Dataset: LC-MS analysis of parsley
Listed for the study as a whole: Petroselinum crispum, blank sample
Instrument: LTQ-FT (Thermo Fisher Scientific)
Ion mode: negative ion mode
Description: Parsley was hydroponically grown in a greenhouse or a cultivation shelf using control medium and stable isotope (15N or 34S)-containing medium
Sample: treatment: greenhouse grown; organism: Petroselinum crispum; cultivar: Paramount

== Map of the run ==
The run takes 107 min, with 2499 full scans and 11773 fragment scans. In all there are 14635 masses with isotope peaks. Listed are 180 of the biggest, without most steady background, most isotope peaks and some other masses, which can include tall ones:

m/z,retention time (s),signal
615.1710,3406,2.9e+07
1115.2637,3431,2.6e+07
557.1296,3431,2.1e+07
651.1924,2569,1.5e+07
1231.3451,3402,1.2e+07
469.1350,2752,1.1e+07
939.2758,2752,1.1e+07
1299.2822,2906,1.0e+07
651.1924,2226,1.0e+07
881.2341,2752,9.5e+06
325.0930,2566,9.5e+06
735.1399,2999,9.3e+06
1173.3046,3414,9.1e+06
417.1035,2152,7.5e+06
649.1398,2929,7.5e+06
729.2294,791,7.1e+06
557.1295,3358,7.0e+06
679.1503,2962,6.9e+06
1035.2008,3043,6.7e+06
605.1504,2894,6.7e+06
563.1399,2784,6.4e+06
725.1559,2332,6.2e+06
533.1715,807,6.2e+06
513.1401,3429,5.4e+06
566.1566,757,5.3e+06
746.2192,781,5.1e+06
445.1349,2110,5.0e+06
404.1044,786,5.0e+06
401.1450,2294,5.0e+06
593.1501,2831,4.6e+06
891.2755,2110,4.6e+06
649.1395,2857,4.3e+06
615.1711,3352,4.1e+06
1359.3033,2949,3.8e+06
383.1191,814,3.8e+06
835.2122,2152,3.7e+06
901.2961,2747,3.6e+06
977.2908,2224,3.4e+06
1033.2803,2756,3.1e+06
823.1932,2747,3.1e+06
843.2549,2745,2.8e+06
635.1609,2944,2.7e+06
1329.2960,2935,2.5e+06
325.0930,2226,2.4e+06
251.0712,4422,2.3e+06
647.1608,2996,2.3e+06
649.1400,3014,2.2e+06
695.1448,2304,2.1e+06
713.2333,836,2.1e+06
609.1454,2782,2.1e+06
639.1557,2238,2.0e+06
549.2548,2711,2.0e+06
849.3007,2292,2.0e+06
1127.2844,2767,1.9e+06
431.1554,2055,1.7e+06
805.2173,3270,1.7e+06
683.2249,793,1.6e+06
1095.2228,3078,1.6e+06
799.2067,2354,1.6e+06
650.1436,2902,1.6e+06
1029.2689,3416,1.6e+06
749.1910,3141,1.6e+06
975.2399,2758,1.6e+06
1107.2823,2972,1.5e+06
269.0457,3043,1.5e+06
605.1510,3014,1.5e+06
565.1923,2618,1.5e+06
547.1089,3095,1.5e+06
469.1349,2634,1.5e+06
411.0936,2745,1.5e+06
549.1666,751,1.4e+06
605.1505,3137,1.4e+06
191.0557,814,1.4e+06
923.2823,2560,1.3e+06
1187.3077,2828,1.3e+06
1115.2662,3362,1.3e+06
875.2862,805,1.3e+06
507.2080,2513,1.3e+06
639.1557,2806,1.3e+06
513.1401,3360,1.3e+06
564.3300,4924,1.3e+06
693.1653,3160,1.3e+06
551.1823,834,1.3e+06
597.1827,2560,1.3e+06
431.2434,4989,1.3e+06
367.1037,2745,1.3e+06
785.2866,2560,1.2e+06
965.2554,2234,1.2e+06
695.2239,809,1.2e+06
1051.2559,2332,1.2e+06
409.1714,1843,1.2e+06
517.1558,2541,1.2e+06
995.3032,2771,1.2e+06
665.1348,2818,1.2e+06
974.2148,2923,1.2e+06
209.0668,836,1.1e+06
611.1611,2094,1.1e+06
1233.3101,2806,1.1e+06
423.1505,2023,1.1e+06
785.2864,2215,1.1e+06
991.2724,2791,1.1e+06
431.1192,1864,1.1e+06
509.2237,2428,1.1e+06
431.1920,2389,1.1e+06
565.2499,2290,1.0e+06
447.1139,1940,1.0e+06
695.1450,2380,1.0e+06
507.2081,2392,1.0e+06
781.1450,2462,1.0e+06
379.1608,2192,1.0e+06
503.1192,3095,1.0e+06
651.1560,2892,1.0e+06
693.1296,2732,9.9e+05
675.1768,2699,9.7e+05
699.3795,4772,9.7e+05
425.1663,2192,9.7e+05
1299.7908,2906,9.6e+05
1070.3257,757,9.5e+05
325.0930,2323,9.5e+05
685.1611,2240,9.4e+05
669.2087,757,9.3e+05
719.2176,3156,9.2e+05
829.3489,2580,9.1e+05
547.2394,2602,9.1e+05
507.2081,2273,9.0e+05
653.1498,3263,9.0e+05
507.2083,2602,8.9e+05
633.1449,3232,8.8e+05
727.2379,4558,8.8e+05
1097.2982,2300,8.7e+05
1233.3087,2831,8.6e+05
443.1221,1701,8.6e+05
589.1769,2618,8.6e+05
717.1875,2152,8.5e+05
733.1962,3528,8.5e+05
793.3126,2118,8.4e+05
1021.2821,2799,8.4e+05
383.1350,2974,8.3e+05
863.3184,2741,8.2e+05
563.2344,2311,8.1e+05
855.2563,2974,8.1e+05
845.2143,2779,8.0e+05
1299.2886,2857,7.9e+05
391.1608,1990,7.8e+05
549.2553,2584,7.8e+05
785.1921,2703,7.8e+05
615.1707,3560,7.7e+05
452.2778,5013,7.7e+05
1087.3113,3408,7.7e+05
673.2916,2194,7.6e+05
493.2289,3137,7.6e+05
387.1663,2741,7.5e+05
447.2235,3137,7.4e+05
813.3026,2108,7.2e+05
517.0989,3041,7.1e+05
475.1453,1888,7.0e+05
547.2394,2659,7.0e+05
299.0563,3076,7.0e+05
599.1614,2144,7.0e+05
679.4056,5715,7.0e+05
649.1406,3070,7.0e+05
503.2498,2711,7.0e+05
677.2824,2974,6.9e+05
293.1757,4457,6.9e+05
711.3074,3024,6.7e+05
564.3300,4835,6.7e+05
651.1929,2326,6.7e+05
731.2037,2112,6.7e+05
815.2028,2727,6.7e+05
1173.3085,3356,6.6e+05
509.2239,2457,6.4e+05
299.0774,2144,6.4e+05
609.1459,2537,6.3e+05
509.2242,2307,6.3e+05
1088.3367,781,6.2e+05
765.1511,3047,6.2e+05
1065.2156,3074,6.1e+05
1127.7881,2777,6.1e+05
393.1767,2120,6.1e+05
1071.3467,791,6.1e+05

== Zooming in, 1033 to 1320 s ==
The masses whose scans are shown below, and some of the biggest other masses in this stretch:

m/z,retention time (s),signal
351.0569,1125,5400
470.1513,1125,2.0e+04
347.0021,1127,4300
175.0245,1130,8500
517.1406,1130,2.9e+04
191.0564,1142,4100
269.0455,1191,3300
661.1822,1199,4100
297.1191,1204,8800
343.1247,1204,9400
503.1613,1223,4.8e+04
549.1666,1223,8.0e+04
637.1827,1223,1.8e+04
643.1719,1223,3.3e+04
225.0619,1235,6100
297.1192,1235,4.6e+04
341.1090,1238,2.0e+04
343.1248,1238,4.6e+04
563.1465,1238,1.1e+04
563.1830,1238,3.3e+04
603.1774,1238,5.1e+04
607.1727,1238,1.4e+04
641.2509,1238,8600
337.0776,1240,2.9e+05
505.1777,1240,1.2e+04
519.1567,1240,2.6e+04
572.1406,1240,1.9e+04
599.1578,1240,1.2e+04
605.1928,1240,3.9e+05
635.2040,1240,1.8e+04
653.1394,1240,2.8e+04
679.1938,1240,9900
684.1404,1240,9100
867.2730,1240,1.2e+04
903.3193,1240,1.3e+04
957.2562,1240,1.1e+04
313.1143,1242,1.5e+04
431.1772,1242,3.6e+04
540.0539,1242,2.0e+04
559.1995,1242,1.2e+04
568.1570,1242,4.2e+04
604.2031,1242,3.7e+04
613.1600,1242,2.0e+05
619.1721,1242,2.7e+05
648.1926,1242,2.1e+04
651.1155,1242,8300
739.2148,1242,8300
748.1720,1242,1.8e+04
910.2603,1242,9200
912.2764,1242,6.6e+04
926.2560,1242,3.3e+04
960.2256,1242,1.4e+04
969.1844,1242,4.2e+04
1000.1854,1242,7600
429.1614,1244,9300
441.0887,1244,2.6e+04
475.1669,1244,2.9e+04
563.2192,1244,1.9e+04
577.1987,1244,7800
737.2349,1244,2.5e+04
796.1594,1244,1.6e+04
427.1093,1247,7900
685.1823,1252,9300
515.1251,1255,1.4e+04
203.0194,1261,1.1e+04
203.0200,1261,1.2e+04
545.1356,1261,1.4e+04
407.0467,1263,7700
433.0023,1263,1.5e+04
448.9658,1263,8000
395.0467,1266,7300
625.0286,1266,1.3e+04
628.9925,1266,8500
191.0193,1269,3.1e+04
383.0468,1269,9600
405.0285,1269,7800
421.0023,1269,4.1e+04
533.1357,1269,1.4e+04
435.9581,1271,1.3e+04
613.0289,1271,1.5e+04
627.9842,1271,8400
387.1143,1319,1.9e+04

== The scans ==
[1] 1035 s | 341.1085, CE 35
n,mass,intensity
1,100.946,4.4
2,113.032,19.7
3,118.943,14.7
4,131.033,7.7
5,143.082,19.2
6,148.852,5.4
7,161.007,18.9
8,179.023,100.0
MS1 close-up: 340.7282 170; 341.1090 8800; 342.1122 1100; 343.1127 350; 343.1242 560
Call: Tentative composition C12H21O11-. A better scan would help confirm this. Much of the strong signal is not assigned to this ion.

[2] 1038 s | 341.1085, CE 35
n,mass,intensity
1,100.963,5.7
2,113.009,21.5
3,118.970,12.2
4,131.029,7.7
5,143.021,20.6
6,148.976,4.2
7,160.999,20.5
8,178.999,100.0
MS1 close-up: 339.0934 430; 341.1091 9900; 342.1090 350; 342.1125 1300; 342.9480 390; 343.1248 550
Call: Tentative composition C12H21O11-.

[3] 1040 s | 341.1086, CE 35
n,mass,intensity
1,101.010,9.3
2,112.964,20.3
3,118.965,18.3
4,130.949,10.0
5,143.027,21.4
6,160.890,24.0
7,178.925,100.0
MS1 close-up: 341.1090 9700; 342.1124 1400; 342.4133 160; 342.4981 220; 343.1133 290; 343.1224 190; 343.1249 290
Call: Tentative composition C12H21O11-. A better scan would help confirm this. Much of the strong signal is not assigned to this ion.

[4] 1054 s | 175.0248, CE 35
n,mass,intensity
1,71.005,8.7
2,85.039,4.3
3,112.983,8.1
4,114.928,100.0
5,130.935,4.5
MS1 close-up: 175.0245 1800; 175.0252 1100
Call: Tentative composition C6H7O6-. A better scan would help confirm this. Much of the strong signal is not assigned to this ion.

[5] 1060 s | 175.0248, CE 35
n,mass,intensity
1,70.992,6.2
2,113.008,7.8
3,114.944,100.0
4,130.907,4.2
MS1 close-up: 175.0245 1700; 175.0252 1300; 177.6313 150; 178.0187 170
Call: Tentative composition C6H7O6-. A better scan would help confirm this. Much of the strong signal is not assigned to this ion.

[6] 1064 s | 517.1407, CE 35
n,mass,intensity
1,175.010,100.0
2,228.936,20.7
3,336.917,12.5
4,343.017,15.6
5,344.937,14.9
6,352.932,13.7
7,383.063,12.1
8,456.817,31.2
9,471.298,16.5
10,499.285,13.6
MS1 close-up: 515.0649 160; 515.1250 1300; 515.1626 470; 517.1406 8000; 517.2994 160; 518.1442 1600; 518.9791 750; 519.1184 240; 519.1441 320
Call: Tentative composition C18H29O17-. Much of the strong signal is not assigned to this ion.

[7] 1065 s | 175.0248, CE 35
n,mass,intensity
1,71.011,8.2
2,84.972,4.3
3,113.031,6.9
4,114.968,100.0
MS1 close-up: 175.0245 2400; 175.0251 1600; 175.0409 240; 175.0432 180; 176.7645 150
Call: Tentative composition C6H7O6-. Much of the strong signal is not assigned to this ion.

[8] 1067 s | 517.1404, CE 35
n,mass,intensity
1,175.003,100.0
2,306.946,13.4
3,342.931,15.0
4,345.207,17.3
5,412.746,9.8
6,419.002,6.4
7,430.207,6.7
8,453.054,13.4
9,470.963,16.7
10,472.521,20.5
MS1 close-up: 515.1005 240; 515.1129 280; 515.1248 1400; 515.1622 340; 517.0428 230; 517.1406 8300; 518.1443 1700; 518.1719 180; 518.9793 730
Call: Tentative composition C18H29O17-. A better scan would help confirm this.

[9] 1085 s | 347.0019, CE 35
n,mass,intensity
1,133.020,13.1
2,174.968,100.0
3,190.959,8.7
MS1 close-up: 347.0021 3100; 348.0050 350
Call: Likely inorganic or metal-containing ion. A better scan would help confirm this.

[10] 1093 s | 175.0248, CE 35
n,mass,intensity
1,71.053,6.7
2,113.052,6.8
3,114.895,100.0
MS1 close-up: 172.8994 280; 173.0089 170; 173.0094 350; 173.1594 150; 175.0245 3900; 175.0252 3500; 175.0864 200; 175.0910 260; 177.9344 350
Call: Tentative composition C6H7O6-. A better scan would help confirm this. Much of the strong signal is not assigned to this ion. The spectrum may be mixed.

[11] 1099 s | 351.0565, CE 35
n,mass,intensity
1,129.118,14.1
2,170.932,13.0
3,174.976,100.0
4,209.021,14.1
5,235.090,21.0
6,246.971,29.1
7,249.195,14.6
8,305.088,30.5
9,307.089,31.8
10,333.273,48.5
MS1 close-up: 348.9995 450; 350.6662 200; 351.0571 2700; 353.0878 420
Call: Tentative composition C12H15O12-. Another ion of the same compound would help confirm this. Much of the strong signal is not assigned to this ion.

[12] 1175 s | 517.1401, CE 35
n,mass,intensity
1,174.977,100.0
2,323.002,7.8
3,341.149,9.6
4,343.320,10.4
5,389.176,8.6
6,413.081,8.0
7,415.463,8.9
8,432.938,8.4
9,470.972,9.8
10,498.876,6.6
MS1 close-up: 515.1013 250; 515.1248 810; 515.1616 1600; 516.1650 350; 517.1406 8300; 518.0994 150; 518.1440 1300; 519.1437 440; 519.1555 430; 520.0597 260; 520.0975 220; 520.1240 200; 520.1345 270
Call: Tentative composition C18H29O17-. A better scan would help confirm this. Much of the strong signal is not assigned to this ion.

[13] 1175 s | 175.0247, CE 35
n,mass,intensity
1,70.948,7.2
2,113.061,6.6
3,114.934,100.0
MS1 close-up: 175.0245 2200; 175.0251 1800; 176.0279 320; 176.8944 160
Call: Tentative composition C6H7O6-. A better scan would help confirm this. Much of the strong signal is not assigned to this ion.

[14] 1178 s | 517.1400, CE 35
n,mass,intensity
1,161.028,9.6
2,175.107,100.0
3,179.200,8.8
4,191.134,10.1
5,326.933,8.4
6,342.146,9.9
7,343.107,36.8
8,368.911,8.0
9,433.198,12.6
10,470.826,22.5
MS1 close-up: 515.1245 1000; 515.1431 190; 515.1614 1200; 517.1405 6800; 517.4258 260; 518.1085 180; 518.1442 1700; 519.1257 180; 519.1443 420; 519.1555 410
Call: Tentative composition C18H29O17-. A better scan would help confirm this. Much of the strong signal is not assigned to this ion.

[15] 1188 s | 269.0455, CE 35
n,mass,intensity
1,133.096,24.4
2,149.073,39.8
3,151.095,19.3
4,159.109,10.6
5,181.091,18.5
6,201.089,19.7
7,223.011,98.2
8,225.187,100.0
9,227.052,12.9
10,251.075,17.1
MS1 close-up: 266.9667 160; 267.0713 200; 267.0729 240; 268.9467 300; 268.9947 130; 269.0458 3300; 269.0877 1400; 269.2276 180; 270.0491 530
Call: Tentative composition C15H9O5-. A better scan would help confirm this. Much of the strong signal is not assigned to this ion.

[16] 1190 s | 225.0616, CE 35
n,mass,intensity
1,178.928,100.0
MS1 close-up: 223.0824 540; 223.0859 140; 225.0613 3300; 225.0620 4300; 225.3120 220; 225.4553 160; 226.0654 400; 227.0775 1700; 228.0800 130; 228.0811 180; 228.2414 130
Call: Composition C7H13O8-; not identified further. A better scan would help confirm this. Much of the strong signal is not assigned to this ion.

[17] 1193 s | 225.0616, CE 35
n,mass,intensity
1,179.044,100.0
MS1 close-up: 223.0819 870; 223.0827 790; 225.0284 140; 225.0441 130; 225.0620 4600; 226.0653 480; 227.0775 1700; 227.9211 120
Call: Composition C7H13O8-; not identified further. A better scan would help confirm this. Much of the strong signal is not assigned to this ion.

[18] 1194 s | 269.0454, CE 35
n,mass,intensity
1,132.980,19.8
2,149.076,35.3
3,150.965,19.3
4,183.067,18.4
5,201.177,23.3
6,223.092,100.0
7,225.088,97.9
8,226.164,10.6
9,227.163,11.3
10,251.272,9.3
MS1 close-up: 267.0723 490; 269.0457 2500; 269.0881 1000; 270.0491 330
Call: Tentative composition C15H9O5-. Much of the strong signal is not assigned to this ion.

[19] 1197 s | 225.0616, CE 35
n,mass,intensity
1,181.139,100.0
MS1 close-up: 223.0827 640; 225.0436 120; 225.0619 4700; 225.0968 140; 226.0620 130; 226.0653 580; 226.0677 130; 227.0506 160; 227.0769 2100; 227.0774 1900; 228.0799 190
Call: Composition C7H13O8-; not identified further. A better scan would help confirm this. Much of the strong signal is not assigned to this ion.

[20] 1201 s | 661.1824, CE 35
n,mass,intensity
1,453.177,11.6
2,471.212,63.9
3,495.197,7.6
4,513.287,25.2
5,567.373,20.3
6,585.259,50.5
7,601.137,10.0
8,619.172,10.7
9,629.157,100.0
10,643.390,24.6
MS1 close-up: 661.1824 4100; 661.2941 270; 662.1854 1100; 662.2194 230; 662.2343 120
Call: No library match. No confident formula. Precursor loses CH4O to 629.157, C2H2O to 619.172.

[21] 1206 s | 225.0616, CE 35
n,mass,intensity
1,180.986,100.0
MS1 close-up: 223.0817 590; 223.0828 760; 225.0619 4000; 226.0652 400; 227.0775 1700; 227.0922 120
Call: Tentative composition C7H13O8-. Another ion of the same compound would help confirm this. Much of the strong signal is not assigned to this ion.

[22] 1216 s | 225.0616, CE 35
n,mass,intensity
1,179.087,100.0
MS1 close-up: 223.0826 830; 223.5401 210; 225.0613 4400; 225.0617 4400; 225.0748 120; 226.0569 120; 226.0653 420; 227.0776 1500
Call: Tentative composition C7H13O8-. A better scan would help confirm this. Much of the strong signal is not assigned to this ion. The spectrum may be mixed.

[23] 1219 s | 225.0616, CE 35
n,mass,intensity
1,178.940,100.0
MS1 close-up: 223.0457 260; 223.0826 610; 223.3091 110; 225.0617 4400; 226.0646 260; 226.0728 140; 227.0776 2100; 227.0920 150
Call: Tentative composition C7H13O8-. Much of the strong signal is not assigned to this ion.

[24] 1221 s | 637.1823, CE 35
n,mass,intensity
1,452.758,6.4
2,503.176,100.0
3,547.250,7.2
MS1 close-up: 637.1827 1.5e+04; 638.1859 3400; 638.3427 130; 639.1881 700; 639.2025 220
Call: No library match. Tentative formulas, best first: C35H29N2O10- 0.16.

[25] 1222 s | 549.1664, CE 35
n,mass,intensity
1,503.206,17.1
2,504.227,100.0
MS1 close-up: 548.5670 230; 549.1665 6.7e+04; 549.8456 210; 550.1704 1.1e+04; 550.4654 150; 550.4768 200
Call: Tentative composition C19H33O18-. A better scan would help confirm this. Much of the strong signal is not assigned to this ion.

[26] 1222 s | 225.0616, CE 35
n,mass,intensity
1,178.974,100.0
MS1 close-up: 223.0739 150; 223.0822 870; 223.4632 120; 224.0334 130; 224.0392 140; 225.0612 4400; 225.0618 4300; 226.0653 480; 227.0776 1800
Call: Tentative composition C7H13O8-. Much of the strong signal is not assigned to this ion.

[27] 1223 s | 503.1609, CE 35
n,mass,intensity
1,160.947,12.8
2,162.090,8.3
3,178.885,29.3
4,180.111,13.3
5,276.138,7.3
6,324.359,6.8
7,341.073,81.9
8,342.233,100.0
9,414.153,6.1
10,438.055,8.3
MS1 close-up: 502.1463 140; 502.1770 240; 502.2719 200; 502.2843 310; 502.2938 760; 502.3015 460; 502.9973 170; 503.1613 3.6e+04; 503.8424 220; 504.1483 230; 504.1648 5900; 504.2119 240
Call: Tentative composition C18H31O16-. Another ion of the same compound would help confirm this. Much of the strong signal is not assigned to this ion.

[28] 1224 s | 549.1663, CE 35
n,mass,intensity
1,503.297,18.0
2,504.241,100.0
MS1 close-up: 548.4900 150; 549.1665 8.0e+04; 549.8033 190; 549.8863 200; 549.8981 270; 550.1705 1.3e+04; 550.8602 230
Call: Tentative composition C19H33O18-. A better scan would help confirm this. Much of the strong signal is not assigned to this ion.

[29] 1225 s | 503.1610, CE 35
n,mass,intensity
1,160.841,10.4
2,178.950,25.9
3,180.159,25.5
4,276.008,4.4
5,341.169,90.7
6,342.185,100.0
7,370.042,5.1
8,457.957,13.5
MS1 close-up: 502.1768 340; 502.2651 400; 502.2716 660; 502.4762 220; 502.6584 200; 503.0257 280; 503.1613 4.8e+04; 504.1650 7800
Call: Tentative composition C18H31O16-. Another ion of the same compound would help confirm this. Much of the strong signal is not assigned to this ion.

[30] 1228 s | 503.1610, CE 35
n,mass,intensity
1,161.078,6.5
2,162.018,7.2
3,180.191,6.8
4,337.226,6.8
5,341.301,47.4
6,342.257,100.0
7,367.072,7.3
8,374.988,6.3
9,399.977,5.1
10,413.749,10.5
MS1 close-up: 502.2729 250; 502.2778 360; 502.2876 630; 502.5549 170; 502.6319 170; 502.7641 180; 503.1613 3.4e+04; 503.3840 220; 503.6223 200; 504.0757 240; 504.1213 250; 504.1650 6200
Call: Tentative composition C18H31O16-. Another ion of the same compound would help confirm this. Much of the strong signal is not assigned to this ion.

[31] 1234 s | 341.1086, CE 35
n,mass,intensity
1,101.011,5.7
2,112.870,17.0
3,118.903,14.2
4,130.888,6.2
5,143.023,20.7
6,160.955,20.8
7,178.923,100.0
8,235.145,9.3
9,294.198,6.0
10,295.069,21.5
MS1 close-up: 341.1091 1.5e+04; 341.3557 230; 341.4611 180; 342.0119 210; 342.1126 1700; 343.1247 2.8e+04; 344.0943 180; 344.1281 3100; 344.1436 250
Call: Tentative composition C12H21O11-. Another ion of the same compound would help confirm this. Much of the strong signal is not assigned to this ion.

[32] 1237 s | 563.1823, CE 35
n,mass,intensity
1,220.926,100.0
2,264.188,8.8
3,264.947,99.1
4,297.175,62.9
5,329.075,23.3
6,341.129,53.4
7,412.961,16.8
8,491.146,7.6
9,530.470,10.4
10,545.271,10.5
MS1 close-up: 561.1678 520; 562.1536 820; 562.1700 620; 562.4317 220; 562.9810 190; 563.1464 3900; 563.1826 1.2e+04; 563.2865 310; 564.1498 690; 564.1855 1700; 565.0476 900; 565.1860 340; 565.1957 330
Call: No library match. Tentative formulas, best first: C24H37O11P2- 0.77. The first would be C24H38O11P2 as [M-H]-. If C24H37O11P2-: fragments: 341.129 C13H27O6P2-, 297.175 C13H31O3P2-, 220.926 CH3O9P2-.

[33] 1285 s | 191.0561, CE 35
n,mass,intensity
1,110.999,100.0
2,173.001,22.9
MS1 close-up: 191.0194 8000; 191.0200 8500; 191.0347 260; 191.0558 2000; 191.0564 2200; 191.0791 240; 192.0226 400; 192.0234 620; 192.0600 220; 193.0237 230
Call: Tentative composition C7H11O6-. Much of the strong signal is not assigned to this ion. The spectrum may be mixed.

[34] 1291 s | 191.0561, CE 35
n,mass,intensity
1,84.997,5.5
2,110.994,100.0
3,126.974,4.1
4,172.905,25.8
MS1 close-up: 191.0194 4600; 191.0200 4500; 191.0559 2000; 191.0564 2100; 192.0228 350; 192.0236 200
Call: Tentative composition C7H11O6-. The spectrum may be mixed.

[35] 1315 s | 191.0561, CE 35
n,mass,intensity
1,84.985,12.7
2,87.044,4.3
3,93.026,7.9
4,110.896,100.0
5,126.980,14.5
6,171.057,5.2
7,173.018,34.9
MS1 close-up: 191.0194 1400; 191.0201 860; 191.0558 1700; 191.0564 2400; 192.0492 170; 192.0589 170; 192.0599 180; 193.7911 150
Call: Tentative composition C7H11O6-. Much of the strong signal is not assigned to this ion. The spectrum may be mixed.

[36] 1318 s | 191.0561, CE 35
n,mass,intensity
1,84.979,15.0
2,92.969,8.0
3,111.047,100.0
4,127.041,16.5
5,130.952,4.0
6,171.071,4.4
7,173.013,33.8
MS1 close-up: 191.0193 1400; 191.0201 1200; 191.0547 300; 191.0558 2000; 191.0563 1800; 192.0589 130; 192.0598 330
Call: Likely formula C7H12O6 ([M-H]-, ion C7H11O6-). Much of the strong signal is not assigned to this ion. The spectrum may be mixed.

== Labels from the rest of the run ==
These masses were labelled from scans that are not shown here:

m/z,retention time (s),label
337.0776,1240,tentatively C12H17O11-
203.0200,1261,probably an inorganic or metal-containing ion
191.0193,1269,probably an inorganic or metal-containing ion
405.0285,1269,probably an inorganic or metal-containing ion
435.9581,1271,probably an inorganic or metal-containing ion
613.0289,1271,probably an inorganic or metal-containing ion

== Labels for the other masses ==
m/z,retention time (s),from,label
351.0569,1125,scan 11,tentatively C12H15O12- (the spectrum may be mixed)
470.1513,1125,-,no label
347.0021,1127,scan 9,probably an inorganic or metal-containing ion
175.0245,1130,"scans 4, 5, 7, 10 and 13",tentatively C6H7O6- (the spectrum may be mixed)
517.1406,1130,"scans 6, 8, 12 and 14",tentatively C18H29O17- (the spectrum may be mixed)
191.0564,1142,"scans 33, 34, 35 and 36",probably C7H12O6 [M-H]- (the spectrum may be mixed)
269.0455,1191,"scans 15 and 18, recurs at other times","tentatively C15H9O5- (the spectrum may be mixed) (perhaps background, or a peak's tail)"
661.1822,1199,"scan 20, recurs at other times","no label (perhaps background, or a peak's tail)"
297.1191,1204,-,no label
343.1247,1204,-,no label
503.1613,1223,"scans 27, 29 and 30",tentatively C18H31O16- (the spectrum may be mixed)
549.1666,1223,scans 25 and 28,tentatively C19H33O18- (the spectrum may be mixed)
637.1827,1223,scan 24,no label
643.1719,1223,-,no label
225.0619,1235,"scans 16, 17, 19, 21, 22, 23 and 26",probably C7H13O8- (the spectrum may be mixed)
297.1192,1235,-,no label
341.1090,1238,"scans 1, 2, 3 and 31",tentatively C12H21O11- (the spectrum may be mixed)
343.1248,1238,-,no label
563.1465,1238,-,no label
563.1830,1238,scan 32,no label
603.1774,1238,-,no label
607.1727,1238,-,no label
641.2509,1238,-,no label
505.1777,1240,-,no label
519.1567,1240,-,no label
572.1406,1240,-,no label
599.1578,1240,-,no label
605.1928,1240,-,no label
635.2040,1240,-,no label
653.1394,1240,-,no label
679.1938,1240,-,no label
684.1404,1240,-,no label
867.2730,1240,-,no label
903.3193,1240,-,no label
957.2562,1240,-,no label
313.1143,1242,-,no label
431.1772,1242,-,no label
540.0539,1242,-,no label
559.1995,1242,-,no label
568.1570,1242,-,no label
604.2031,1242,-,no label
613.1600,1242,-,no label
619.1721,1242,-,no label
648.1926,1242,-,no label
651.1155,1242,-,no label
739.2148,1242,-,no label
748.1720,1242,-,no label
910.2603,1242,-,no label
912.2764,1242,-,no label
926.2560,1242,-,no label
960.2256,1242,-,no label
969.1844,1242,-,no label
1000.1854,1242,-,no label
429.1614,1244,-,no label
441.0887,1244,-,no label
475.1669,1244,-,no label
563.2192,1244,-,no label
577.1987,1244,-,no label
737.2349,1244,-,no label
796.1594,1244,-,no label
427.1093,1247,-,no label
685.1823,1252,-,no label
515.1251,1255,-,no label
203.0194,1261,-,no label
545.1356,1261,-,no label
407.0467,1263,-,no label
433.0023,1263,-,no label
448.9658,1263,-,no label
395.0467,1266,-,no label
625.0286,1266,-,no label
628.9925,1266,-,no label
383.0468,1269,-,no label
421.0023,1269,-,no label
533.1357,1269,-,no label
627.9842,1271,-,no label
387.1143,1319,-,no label